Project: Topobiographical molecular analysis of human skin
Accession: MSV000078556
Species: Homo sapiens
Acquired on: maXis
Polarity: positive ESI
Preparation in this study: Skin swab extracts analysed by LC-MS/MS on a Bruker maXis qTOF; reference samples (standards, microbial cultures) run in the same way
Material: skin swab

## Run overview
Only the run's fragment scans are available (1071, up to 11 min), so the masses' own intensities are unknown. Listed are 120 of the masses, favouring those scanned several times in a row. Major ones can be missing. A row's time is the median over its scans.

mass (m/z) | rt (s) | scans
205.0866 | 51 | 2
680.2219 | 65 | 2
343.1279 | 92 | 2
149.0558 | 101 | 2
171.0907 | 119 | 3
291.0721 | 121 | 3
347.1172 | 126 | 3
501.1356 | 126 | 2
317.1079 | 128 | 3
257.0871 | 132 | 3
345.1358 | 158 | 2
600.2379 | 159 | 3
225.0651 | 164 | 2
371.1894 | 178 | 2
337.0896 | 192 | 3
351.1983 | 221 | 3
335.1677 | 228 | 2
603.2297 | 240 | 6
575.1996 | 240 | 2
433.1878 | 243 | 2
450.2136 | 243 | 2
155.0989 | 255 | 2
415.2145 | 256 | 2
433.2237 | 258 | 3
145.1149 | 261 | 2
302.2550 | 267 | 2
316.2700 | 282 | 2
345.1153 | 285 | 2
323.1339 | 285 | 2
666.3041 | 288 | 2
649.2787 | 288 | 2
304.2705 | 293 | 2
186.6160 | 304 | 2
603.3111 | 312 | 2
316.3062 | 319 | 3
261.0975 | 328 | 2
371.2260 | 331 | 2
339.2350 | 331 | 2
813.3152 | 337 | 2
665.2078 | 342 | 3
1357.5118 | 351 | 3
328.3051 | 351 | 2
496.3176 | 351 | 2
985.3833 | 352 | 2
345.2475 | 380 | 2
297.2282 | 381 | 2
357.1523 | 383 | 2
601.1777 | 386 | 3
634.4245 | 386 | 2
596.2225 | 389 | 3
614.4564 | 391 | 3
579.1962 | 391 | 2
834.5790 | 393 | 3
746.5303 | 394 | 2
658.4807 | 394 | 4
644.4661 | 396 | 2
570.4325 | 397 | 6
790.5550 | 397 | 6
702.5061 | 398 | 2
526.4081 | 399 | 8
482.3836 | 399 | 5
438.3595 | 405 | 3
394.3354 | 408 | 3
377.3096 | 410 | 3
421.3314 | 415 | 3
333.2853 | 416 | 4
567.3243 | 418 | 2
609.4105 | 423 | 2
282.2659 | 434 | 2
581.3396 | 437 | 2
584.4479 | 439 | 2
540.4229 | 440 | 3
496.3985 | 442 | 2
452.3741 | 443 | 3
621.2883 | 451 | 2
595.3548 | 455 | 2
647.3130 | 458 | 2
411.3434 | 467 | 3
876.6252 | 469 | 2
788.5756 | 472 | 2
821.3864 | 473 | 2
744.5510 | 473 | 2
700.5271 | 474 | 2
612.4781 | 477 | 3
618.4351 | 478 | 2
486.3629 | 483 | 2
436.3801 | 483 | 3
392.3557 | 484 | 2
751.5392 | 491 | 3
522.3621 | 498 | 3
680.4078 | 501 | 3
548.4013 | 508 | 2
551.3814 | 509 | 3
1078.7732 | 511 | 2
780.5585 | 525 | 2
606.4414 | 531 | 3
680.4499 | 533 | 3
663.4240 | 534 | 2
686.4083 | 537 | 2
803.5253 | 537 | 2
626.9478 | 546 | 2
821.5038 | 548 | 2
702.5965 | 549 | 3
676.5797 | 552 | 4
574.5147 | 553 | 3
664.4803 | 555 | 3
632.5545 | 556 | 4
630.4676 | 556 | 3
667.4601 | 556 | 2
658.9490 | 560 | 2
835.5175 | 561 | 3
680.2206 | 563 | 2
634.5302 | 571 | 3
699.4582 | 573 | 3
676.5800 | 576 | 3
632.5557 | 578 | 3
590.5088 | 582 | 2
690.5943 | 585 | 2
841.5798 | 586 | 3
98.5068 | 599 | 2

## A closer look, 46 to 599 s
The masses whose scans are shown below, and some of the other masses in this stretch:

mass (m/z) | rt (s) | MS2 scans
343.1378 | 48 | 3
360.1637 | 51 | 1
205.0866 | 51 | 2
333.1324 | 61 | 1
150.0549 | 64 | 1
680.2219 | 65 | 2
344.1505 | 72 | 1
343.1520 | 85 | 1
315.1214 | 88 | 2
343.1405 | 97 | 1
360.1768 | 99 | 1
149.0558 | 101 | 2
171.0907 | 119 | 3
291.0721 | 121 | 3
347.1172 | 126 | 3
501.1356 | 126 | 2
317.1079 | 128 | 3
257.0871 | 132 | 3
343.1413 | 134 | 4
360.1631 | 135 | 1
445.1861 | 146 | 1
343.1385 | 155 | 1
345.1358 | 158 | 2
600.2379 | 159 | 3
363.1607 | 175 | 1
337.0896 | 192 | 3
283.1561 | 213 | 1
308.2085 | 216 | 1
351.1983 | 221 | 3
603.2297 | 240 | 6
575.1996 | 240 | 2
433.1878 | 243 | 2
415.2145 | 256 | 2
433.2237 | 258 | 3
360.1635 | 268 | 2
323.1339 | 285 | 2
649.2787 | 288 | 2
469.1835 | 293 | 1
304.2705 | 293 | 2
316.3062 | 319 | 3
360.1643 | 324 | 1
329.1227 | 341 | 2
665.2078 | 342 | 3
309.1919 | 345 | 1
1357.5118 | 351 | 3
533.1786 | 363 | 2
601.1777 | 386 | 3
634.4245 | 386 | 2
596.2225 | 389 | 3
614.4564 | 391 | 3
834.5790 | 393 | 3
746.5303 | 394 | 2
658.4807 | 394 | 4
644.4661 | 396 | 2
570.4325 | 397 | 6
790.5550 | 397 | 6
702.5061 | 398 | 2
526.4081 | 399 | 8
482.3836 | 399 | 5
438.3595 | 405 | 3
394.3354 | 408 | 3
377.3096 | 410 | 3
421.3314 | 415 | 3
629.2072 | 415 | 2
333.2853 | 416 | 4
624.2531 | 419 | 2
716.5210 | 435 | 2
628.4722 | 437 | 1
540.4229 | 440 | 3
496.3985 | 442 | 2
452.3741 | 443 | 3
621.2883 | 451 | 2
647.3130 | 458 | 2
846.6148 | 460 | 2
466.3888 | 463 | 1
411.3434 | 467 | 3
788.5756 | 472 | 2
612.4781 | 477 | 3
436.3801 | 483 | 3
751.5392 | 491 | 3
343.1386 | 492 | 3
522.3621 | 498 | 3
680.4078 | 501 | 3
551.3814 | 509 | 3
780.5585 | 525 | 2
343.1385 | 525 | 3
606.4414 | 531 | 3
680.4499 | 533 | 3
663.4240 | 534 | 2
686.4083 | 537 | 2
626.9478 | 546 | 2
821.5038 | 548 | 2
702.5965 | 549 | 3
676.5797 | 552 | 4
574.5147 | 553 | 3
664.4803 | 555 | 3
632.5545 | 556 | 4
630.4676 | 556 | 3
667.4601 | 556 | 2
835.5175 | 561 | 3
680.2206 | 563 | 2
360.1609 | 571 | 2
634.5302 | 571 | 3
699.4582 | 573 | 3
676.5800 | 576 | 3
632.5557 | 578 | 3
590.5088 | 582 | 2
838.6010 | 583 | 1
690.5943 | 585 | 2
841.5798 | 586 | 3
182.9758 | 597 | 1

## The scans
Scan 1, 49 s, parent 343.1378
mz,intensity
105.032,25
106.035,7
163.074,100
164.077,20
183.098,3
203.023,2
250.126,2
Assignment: Ion formula probably C16H23O8+. This ion alone may not settle the call. Estimated probability 0.50.
Assigned peaks: 163.074: C10H11O2+ (loss of C6H12O6); 105.032: C7H5O+

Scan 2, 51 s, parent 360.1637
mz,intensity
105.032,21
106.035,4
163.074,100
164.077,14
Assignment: Ion formula probably C16H26NO8+. This scan alone may not settle the call. Estimated probability 0.68.
Assigned peaks: 163.074: C10H11O2+ (loss of C6H15NO6); 105.032: C7H5O+

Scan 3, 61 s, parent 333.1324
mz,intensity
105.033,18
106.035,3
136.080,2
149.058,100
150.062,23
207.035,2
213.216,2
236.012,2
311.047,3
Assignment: Ion formula probably C18H21O6+. This ion alone may not settle the call. Estimated probability 0.64.
Assigned peaks: 149.058: C9H9O2+ (loss of C9H12O4); 105.033: C7H5O+

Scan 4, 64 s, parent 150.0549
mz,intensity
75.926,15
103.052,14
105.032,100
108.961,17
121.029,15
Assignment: Ion formula C8H8NO2+; adduct and structure open. Estimated probability 0.91.
Assigned peaks: 121.029: C7H5O2+ (loss of CH3N); 105.032: C7H5O+ (loss of CH3NO)

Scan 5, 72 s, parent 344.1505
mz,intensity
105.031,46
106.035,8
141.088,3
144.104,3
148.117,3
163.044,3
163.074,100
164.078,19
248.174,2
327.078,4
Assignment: Ion formula probably C19H22NO5+. This scan alone may not settle the call. Estimated probability 0.79.
Assigned peaks: 163.074: C10H11O2+ (loss of C9H11NO3); 105.031: C7H5O+

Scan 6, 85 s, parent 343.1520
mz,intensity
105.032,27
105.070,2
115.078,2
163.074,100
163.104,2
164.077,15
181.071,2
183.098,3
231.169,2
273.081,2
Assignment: [M+H]+ of C20H22O5; probably Di(propylene glycol) dibenzoate, CC(COCC(C)OC(=O)c1ccccc1)OC(=O)c1ccccc1 or a near isomer. Estimated probability 0.82. Likely class: Benzene and substituted derivatives.
Assigned peaks: 163.074: C10H11O2+ (loss of C10H12O3); 105.032: C7H5O+
Possible structures for C20H22O5 [M+H]+ (probability): Di(propylene glycol) dibenzoate, CC(COCC(C)OC(=O)c1ccccc1)OC(=O)c1ccccc1 30%; 2-(2-benzoyloxypropoxy)propyl benzoate, CC(COC(=O)c1ccccc1)OCC(C)OC(=O)c1ccccc1 11%; 3-(3-benzoyloxypropoxy)propyl benzoate, O=C(OCCCOCCCOC(=O)c1ccccc1)c1ccccc1 10%; 2-(1-benzoyloxypropan-2-yloxy)propyl benzoate, CC(COC(=O)c1ccccc1)OC(C)COC(=O)c1ccccc1 9%; something else 40%

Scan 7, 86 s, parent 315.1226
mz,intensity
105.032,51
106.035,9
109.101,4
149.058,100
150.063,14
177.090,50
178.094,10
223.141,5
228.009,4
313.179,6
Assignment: Tentatively Diethylene glycol dibenzoate, O=C(OCCOCCOC(=O)c1ccccc1)c1ccccc1 (C18H18O5, [M+H]+). Estimated probability 0.56.
Assigned peaks: 177.090: C11H13O2+ (loss of C7H6O3); 149.058: C9H9O2+ (loss of C9H10O3); 109.101: C8H13+; 105.032: C7H5O+
Possible structures for C18H18O5 [M+H]+ (probability): Diethylene glycol dibenzoate, O=C(OCCOCCOC(=O)c1ccccc1)c1ccccc1 56%; something else 44%

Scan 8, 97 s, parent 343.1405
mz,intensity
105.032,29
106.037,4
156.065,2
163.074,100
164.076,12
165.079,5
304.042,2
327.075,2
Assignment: Ion formula probably C16H23O8+. This ion alone may not settle the call. Estimated probability 0.62.
Assigned peaks: 163.074: C10H11O2+ (loss of C6H12O6); 105.032: C7H5O+

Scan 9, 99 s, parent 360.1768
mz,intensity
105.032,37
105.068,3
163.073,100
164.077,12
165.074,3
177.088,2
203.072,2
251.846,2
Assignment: [M+NH4]+ of C20H22O5; probably Di(propylene glycol) dibenzoate, CC(COCC(C)OC(=O)c1ccccc1)OC(=O)c1ccccc1 or a near isomer. Estimated probability 0.81. Likely class: Benzene and substituted derivatives.
Assigned peaks: 163.073: C10H11O2+ (loss of C10H15NO3); 105.032: C7H5O+
Possible structures for C20H22O5 [M+NH4]+ (probability): Di(propylene glycol) dibenzoate, CC(COCC(C)OC(=O)c1ccccc1)OC(=O)c1ccccc1 31%; 2-(2-benzoyloxypropoxy)propyl benzoate, CC(COC(=O)c1ccccc1)OCC(C)OC(=O)c1ccccc1 14%; 2-(1-benzoyloxypropan-2-yloxy)propyl benzoate, CC(COC(=O)c1ccccc1)OC(C)COC(=O)c1ccccc1 6%; 3-(3-benzoyloxypropoxy)propyl benzoate, O=C(OCCCOCCCOC(=O)c1ccccc1)c1ccccc1 4%; something else 45%

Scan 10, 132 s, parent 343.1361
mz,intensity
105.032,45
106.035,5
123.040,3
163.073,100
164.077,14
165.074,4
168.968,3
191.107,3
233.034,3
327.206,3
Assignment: Ion formula probably C16H23O8+. Estimated probability 0.65.
Assigned peaks: 163.073: C10H11O2+ (loss of C6H12O6); 105.032: C7H5O+
Possible structures for C16H22O8 [M+H]+ (probability): O=C(OCCCOC1OC(CO)C(O)C(O)C1O)c1ccccc1 (in silico) 10%; something else 90%

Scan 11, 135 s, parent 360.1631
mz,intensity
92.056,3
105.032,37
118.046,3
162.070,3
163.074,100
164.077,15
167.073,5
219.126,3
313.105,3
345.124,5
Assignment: Ion C16H26NO8+, likely [M+NH4]+ of C16H22O8; structure open. This scan alone may not settle the call. Estimated probability 0.74.
Assigned peaks: 163.074: C10H11O2+ (loss of C6H15NO6); 105.032: C7H5O+

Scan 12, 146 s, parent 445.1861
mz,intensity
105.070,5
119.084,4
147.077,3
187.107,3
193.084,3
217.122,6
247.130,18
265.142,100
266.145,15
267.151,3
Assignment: Ion formula probably C22H30NaO8+. This scan alone may not settle the call. Estimated probability 0.63.
Assigned peaks: 217.122: C14H17O2+; 105.070: C8H9+

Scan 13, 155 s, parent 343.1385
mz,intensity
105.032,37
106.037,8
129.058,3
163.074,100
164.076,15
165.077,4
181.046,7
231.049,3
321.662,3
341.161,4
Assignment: Ion formula probably C17H19N4O4+. This scan alone may not settle the call. Estimated probability 0.71.
Assigned peaks: 163.074: C10H11O2+ (loss of C7H8N4O2); 105.032: C7H5O+

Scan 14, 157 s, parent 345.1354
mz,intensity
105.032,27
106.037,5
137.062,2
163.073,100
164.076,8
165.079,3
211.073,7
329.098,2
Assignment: Ion formula probably C19H21O6+. This scan alone may not settle the call. Estimated probability 0.75.
Assigned peaks: 211.073: C14H11O2+ (loss of C5H10O4); 163.073: C10H11O2+ (loss of C9H10O4); 105.032: C7H5O+

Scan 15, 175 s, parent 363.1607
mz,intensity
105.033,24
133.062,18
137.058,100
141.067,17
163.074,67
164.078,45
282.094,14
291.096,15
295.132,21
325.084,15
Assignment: Ion formula probably C20H24FO5+. This scan alone may not settle the call. Estimated probability 0.78.
Assigned peaks: 141.067: C11H9+; 137.058: C8H9O2+

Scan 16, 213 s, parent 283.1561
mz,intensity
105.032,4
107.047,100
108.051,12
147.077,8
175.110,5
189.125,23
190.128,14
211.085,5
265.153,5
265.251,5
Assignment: Ion formula probably C15H23O5+. Estimated probability 0.61.
Assigned peaks: 189.125: C13H17O+ (loss of C2H6O4); 175.110: C12H15O+ (loss of C3H8O4); 107.047: C7H7O+ (loss of C8H16O4)

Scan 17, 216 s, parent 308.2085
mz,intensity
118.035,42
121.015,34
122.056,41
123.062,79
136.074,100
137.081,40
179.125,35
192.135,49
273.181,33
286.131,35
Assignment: Ion formula probably C14H30NO6+. This scan alone may not settle the call.

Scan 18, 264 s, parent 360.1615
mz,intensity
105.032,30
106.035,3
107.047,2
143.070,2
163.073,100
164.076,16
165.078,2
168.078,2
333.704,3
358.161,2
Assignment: Ion formula probably C16H26NO8+. This scan alone may not settle the call. Estimated probability 0.69.
Assigned peaks: 163.073: C10H11O2+ (loss of C6H15NO6); 105.032: C7H5O+

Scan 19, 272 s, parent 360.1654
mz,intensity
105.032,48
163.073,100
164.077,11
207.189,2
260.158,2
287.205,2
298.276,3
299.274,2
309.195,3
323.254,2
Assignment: Ion formula probably C16H26NO8+. This scan alone may not settle the call. Estimated probability 0.70.
Assigned peaks: 163.073: C10H11O2+ (loss of C6H15NO6); 105.032: C7H5O+

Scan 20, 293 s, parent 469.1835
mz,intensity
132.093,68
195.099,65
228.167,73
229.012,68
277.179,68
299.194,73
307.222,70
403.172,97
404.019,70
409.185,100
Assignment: Ion formula probably C24H30NaO8+. This scan alone may not settle the call.

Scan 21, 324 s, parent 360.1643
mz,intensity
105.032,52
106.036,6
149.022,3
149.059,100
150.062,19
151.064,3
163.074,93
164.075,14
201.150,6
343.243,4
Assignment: Ion formula probably C16H26NO8+. Estimated probability 0.61.
Assigned peaks: 163.074: C10H11O2+ (loss of C6H15NO6); 149.059: C9H9O2+; 105.032: C7H5O+

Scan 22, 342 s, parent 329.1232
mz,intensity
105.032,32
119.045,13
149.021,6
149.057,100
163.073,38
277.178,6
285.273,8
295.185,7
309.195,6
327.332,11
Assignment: Ion C16H17N4O4+, likely [M+H]+ of C16H16N4O4; structure open. Estimated probability 0.81.
Assigned peaks: 163.073: C10H11O2+ (loss of C6H6N4O2); 119.045: C3H7N2O3+

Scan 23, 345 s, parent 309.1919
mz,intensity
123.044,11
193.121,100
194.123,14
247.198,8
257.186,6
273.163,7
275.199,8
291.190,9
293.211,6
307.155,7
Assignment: Ion formula probably C14H29O7+. The call may need more than this one scan. Estimated probability 0.65.
Assigned peaks: 193.121: C12H17O2+; 123.044: C7H7O2+

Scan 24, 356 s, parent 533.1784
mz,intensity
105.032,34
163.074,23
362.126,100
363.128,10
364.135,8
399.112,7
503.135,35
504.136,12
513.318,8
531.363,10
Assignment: Ion formula probably C30H29O9+. This ion alone may not settle the call. Estimated probability 0.62.
Assigned peaks: 503.135: C28H23O9+ (loss of C2H6); 163.074: C10H11O2+; 105.032: C7H5O+

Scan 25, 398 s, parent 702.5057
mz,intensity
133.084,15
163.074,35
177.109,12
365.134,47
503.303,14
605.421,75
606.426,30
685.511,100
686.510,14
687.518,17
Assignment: Ion formula probably C38H73NO8P+. The call may need more than this one scan. Estimated probability 0.68.
Assigned peaks: 605.421: C32H62O8P+ (loss of C6H11N); 163.074: C10H11O2+

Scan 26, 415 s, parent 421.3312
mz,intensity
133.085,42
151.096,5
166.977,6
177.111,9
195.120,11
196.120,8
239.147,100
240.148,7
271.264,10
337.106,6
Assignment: Ion formula probably C26H45O4+. This scan alone may not settle the call. Much of the strong signal is not assigned to this ion.

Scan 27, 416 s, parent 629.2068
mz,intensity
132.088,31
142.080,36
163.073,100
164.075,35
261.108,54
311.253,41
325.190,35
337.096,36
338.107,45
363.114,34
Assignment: Ion formula probably C26H38NaO16+. This ion alone may not settle the call. Estimated probability 0.73.
Assigned peaks: 363.114: C11H23O13+

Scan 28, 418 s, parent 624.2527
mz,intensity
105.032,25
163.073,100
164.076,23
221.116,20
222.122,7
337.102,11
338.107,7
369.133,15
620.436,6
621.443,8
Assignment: Ion formula probably C26H42NO16+. This scan alone may not settle the call. Estimated probability 0.76.
Assigned peaks: 369.133: C14H25O11+; 338.107: C12H20NO10+; 337.102: C20H17O5+; 221.116: C13H17O3+; 163.073: C10H11O2+; 105.032: C7H5O+

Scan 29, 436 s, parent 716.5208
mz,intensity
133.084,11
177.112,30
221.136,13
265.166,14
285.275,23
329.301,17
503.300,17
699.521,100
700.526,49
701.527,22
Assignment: Ion formula probably C35H74NO13+.

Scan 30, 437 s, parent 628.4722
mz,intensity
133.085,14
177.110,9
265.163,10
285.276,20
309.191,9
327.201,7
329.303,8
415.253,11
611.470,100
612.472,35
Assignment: Ion formula probably C34H66N3O5S+. Estimated probability 0.50.
Assigned peaks: 415.253: C22H39O5S+; 329.303: C20H41O3+; 285.276: C18H37O2+; 265.163: C16H25OS+
Possible structures for C34H65N3O5S [M+H]+ (probability): Squalamine, CC(C)C(CCC(C)C1CCC2C3C(O)CC4CC(NCCCNCCCCN)CCC4(C)C3CCC12C)OS(=O)(=O)O 36%; something else 64%

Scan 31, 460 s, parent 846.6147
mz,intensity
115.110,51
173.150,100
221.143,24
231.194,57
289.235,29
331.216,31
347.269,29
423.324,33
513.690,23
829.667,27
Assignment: Ion formula probably C46H89NO10P+. This scan alone may not settle the call. Estimated probability 0.70.
Assigned peaks: 289.235: C16H33O4+; 231.194: C13H27O3+; 115.110: C7H15O+

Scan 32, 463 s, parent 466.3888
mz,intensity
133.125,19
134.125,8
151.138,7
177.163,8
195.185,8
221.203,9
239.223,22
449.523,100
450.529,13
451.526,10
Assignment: Ion formula probably C28H52NO4+. This ion alone may not settle the call. Much of the strong signal is not assigned to this ion.

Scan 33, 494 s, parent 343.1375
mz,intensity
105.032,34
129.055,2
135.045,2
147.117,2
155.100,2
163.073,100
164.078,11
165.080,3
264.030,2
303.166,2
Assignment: Ion formula probably C16H23O8+. Estimated probability 0.65.
Assigned peaks: 163.073: C10H11O2+ (loss of C6H12O6); 105.032: C7H5O+
Possible structures for C16H22O8 [M+H]+ (probability): O=C(OCCCOC1OC(CO)C(O)C(O)C1O)c1ccccc1 (in silico) 10%; something else 90%

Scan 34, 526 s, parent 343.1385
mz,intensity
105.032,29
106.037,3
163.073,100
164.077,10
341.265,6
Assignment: Ion formula probably C16H23O8+. This scan alone may not settle the call. Estimated probability 0.72.
Assigned peaks: 163.073: C10H11O2+ (loss of C6H12O6); 105.032: C7H5O+

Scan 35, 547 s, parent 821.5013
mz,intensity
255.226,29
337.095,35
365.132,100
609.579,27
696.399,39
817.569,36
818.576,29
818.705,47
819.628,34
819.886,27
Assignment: Ion formula probably C43H74NaO13+. This ion alone may not settle the call.

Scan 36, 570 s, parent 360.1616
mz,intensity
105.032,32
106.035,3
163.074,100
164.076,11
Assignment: Ion C16H26NO8+, likely [M+NH4]+ of C16H22O8; structure open. This scan alone may not settle the call. Estimated probability 0.74.
Assigned peaks: 163.074: C10H11O2+ (loss of C6H15NO6); 105.032: C7H5O+

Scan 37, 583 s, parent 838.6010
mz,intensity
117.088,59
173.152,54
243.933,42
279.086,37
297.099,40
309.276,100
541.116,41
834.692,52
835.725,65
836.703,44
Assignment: Ion formula probably C45H85NNaO11+. This ion alone may not settle the call.

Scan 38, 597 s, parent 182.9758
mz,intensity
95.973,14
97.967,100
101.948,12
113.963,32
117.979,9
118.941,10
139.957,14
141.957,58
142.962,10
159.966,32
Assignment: Likely inorganic or metal-containing ion. This scan alone may not settle the call. Estimated probability 0.72.

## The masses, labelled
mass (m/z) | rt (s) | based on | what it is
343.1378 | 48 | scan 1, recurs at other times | tentatively C16H23O8+ (perhaps background, or a peak's tail)
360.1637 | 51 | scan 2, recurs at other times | tentatively C16H26NO8+ (perhaps background, or a peak's tail)
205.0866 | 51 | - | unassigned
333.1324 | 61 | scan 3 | tentatively C18H21O6+
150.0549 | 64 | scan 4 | C8H8NO2+
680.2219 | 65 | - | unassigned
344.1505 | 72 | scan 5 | tentatively C19H22NO5+
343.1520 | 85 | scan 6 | likely Di(propylene glycol) dibenzoate or an isomer, C20H22O5 [M+H]+, usually a lab contaminant
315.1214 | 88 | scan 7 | tentatively Diethylene glycol dibenzoate, C18H18O5 [M+H]+, usually a lab contaminant
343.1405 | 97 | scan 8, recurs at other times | tentatively C16H23O8+ (perhaps background, or a peak's tail)
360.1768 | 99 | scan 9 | likely Di(propylene glycol) dibenzoate or an isomer, C20H22O5 [M+NH4]+, usually a lab contaminant
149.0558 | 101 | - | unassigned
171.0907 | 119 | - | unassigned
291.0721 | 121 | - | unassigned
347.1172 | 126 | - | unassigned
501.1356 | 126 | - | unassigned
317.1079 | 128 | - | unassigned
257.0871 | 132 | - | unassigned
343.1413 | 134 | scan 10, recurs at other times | tentatively C16H23O8+ (perhaps background, or a peak's tail)
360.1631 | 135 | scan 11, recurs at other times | probably C16H22O8 [M+NH4]+ (perhaps background, or a peak's tail)
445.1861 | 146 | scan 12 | tentatively C22H30NaO8+
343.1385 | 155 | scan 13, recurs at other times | tentatively C17H19N4O4+ (perhaps background, or a peak's tail)
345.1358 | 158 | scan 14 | tentatively C19H21O6+
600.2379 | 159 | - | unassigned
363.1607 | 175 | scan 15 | tentatively C20H24FO5+
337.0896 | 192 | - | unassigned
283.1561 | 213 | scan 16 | tentatively C15H23O5+
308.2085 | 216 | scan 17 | tentatively C14H30NO6+
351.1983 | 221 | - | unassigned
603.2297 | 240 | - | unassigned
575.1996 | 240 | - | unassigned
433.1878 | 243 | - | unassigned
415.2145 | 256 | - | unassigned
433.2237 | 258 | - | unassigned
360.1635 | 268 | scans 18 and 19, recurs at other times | tentatively C16H26NO8+ (perhaps background, or a peak's tail)
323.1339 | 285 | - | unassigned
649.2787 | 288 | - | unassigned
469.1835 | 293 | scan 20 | tentatively C24H30NaO8+
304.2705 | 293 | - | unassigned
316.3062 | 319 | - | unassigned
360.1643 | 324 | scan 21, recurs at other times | tentatively C16H26NO8+ (perhaps background, or a peak's tail)
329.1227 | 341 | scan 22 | probably C16H16N4O4 [M+H]+
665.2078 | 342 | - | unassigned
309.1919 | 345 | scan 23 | tentatively C14H29O7+
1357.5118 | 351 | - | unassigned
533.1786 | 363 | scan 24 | tentatively C30H29O9+
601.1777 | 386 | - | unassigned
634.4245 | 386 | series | likely a PEG-type polymer or detergent, one of a series with steps of C2H4O
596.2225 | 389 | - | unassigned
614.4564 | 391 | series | likely a PEG-type polymer or detergent, one of a series with steps of C2H4O
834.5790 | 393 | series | likely a PEG-type polymer or detergent, one of a series with steps of C2H4O
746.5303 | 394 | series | likely a PEG-type polymer or detergent, one of a series with steps of C2H4O
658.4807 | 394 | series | likely a PEG-type polymer or detergent, one of a series with steps of C2H4O
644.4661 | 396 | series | likely a PEG-type polymer or detergent, one of a series with steps of C2H4O
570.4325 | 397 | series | likely a PEG-type polymer or detergent, one of a series with steps of C2H4O
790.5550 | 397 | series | likely a PEG-type polymer or detergent, one of a series with steps of C2H4O
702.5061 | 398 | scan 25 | tentatively C38H73NO8P+, in a PEG-type series, so probably a contaminant
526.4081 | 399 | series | likely a PEG-type polymer or detergent, one of a series with steps of C2H4O
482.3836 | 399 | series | likely a PEG-type polymer or detergent, one of a series with steps of C2H4O
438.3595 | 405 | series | likely a PEG-type polymer or detergent, one of a series with steps of C2H4O
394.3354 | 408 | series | likely a PEG-type polymer or detergent, one of a series with steps of C2H4O
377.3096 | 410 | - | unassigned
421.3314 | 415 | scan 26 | tentatively C26H45O4+ (the spectrum may be mixed)
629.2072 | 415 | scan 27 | tentatively C26H38NaO16+
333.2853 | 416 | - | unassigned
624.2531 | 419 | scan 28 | tentatively C26H42NO16+
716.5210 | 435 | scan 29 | tentatively C35H74NO13+
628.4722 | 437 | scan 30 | tentatively C34H66N3O5S+
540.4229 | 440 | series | likely a PEG-type polymer or detergent, one of a series with steps of C2H4O
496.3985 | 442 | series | likely a PEG-type polymer or detergent, one of a series with steps of C2H4O
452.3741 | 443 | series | likely a PEG-type polymer or detergent, one of a series with steps of C2H4O
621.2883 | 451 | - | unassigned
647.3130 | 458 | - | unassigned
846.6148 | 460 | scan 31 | tentatively C46H89NO10P+
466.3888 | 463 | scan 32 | tentatively C28H52NO4+ (the spectrum may be mixed)
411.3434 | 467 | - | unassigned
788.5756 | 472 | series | likely a PEG-type polymer or detergent, one of a series with steps of C2H4O
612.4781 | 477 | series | likely a PEG-type polymer or detergent, one of a series with steps of C2H4O
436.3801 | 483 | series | likely a PEG-type polymer or detergent, one of a series with steps of C2H4O
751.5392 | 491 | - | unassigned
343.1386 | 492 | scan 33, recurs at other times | tentatively C16H23O8+ (perhaps background, or a peak's tail)
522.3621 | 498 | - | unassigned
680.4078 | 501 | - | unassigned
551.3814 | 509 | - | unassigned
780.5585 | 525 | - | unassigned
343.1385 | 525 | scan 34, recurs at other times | tentatively C16H23O8+ (perhaps background, or a peak's tail)
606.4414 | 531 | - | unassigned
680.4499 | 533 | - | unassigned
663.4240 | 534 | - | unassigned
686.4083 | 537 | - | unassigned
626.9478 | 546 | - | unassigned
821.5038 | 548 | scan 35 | tentatively C43H74NaO13+
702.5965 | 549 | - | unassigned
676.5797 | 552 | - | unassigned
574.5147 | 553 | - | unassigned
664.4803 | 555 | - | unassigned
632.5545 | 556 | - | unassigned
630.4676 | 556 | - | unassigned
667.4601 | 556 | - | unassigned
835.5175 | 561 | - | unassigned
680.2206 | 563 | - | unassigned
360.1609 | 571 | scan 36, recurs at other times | probably C16H22O8 [M+NH4]+ (perhaps background, or a peak's tail)
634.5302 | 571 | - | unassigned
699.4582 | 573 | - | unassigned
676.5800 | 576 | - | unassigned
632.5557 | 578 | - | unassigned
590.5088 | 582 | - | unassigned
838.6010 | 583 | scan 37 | tentatively C45H85NNaO11+
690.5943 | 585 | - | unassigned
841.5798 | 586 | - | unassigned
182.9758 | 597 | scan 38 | probably an inorganic or metal-containing ion